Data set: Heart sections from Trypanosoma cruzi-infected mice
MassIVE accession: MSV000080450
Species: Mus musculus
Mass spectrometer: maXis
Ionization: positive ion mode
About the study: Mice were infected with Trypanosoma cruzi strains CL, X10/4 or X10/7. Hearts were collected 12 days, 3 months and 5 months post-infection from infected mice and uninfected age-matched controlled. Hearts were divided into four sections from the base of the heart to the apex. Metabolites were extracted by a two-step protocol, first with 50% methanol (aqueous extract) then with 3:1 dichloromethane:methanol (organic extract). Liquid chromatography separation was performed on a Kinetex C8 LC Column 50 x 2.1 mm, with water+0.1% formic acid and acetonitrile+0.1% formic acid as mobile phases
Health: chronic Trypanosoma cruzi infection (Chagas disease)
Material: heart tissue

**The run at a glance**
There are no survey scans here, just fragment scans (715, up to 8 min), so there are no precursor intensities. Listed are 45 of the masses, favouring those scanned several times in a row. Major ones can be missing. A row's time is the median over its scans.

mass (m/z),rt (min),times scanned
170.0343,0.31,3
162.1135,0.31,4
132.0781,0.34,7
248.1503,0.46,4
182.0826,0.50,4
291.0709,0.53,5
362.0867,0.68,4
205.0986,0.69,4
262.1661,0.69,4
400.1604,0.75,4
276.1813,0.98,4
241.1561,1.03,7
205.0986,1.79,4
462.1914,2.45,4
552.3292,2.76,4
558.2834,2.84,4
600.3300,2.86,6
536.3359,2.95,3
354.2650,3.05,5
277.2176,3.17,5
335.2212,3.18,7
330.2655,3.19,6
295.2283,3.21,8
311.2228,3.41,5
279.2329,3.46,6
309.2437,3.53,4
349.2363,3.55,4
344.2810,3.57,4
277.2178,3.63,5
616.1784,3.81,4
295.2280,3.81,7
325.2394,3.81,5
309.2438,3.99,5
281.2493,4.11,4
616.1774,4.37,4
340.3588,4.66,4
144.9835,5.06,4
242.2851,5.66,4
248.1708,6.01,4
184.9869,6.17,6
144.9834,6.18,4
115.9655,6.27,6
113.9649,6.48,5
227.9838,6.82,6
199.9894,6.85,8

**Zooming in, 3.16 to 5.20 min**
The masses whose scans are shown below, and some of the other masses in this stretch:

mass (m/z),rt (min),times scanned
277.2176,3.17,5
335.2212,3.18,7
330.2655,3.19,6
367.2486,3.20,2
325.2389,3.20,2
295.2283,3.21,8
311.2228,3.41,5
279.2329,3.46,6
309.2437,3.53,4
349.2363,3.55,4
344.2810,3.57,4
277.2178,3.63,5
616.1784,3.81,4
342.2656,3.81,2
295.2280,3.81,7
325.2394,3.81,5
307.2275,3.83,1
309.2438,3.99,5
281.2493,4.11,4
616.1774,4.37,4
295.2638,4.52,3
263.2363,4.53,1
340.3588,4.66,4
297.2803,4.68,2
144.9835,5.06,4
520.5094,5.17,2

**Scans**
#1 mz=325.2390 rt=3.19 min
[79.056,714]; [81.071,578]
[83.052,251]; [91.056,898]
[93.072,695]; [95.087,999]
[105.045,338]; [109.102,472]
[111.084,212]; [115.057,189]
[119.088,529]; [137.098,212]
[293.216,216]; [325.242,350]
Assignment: The ion is C19H33O4+. Estimated probability 1.00.
Fragment ions:
  79.056: C6H7+
  81.071: C6H9+
  91.056: C7H7+
  93.072: C7H9+
  95.087: C7H11+
  109.102: C8H13+
  115.057: C9H7+
  119.088: C9H11+
  137.098: C9H13O+
  293.216: C18H29O3+ (loss of CH4O)
  325.242: C19H33O4+ precursor

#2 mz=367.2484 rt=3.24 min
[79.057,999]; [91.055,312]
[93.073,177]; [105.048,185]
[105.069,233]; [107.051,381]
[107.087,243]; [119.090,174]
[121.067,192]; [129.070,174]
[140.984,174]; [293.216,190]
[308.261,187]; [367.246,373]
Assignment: The ion is C21H35O5+. Estimated probability 0.97.
Fragment ions:
  79.057: C6H7+
  91.055: C7H7+
  93.073: C7H9+
  105.069: C8H9+
  107.051: C7H7O+
  107.087: C8H11+
  121.067: C8H9O+
  129.070: C10H9+
  293.216: C18H29O3+ (loss of C3H6O2)

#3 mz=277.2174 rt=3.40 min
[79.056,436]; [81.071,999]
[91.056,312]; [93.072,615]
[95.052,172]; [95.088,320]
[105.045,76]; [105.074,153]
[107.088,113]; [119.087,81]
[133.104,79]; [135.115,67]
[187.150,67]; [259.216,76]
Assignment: The ion is C18H29O2+. Estimated probability 1.00.
Fragment ions:
  79.056: C6H7+
  81.071: C6H9+
  91.056: C7H7+
  93.072: C7H9+
  95.052: C6H7O+
  95.088: C7H11+
  107.088: C8H11+
  119.087: C9H11+
  133.104: C10H13+
  187.150: C14H19+ (loss of C4H10O2)

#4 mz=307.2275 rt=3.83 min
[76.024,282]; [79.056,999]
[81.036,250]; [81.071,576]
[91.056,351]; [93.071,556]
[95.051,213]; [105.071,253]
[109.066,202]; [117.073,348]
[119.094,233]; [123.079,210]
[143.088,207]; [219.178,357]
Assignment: The ion is C19H31O3+. Estimated probability 0.92.
Fragment ions:
  79.056: C6H7+
  81.036: C5H5O+
  81.071: C6H9+
  91.056: C7H7+
  93.071: C7H9+
  95.051: C6H7O+
  105.071: C8H9+
  109.066: C7H9O+
  117.073: C9H9+
  143.088: C11H11+
  219.178: C15H23O+ (loss of C4H8O2)

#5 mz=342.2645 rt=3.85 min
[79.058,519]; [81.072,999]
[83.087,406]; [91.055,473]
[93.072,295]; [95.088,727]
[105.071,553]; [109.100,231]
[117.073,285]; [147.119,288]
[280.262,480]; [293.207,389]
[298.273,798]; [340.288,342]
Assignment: The ion is C19H36NO4+. Estimated probability 0.91.
Fragment ions:
  81.072: C6H9+
  83.087: C6H11+
  91.055: C7H7+
  93.072: C7H9+
  95.088: C7H11+
  105.071: C8H9+
  117.073: C9H9+
  147.119: C11H15+

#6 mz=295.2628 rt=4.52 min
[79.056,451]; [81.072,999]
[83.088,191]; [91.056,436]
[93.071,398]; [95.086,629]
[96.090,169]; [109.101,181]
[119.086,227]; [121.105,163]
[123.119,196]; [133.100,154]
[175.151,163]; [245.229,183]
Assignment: The ion is C19H35O2+. Estimated probability 0.98.
Fragment ions:
  79.056: C6H7+
  81.072: C6H9+
  83.088: C6H11+
  91.056: C7H7+
  93.071: C7H9+
  95.086: C7H11+
  109.101: C8H13+
  119.086: C9H11+
  123.119: C9H15+
  245.229: C18H29+

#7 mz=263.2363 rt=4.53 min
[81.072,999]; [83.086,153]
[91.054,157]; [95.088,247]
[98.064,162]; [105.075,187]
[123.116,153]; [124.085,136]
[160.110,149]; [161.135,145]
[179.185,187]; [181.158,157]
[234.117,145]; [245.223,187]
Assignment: Ion formula probably C18H31O+.

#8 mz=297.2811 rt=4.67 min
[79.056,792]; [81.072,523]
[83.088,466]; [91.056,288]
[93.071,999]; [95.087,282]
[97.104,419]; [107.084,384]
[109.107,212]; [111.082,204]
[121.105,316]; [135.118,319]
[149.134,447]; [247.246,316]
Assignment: The ion is C19H37O2+. Estimated probability 1.00.
Fragment ions:
  79.056: C6H7+
  81.072: C6H9+
  83.088: C6H11+
  91.056: C7H7+
  93.071: C7H9+
  95.087: C7H11+
  111.082: C7H11O+
  135.118: C10H15+
  149.134: C11H17+
  247.246: C18H31+

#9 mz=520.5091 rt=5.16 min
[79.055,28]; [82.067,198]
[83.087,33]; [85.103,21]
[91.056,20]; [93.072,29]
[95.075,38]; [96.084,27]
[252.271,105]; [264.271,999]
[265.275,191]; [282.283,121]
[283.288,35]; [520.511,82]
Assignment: Likely the lipid Cer 34:1;O2 (C34H67NO3, [M+H-H2O]+). Estimated probability 0.86.
Fragment ions:
  82.067: C5H8N+
  252.271: C17H34N+
  264.271: C18H34N+
  282.283: C18H36NO+
  520.511: C34H66NO2+ precursor

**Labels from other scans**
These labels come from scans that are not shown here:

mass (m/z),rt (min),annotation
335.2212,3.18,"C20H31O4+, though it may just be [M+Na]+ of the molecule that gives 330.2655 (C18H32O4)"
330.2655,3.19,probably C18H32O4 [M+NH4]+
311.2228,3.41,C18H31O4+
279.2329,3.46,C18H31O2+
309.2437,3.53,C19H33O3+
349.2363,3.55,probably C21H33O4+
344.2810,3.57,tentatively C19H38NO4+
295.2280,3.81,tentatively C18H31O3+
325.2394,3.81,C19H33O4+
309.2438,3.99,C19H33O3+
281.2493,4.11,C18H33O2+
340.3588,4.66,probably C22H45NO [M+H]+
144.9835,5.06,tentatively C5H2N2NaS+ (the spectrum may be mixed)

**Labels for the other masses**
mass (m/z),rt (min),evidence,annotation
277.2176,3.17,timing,probably [M+H-2H2O]+ of the molecule that gives 330.2655 (C18H32O4)
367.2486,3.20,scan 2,C21H35O5+
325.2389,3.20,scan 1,C19H33O4+
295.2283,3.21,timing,probably [M+H-H2O]+ of the molecule that gives 330.2655 (C18H32O4)
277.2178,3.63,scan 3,C18H29O2+
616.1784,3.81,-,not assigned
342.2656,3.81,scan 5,C19H36NO4+
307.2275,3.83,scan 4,C19H31O3+
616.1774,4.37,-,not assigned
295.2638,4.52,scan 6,C19H35O2+
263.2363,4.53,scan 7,tentatively C18H31O+
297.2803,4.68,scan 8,C19H37O2+
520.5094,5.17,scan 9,"likely Cer 34:1;O2, C34H67NO3 [M+H-H2O]+"

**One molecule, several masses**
- At 3.19 min, 3 masses probably come from one molecule, C18H32O4: 330.2655 [M+NH4]+, 295.2283 [M+H-H2O]+ and 277.2176 [M+H-2H2O]+.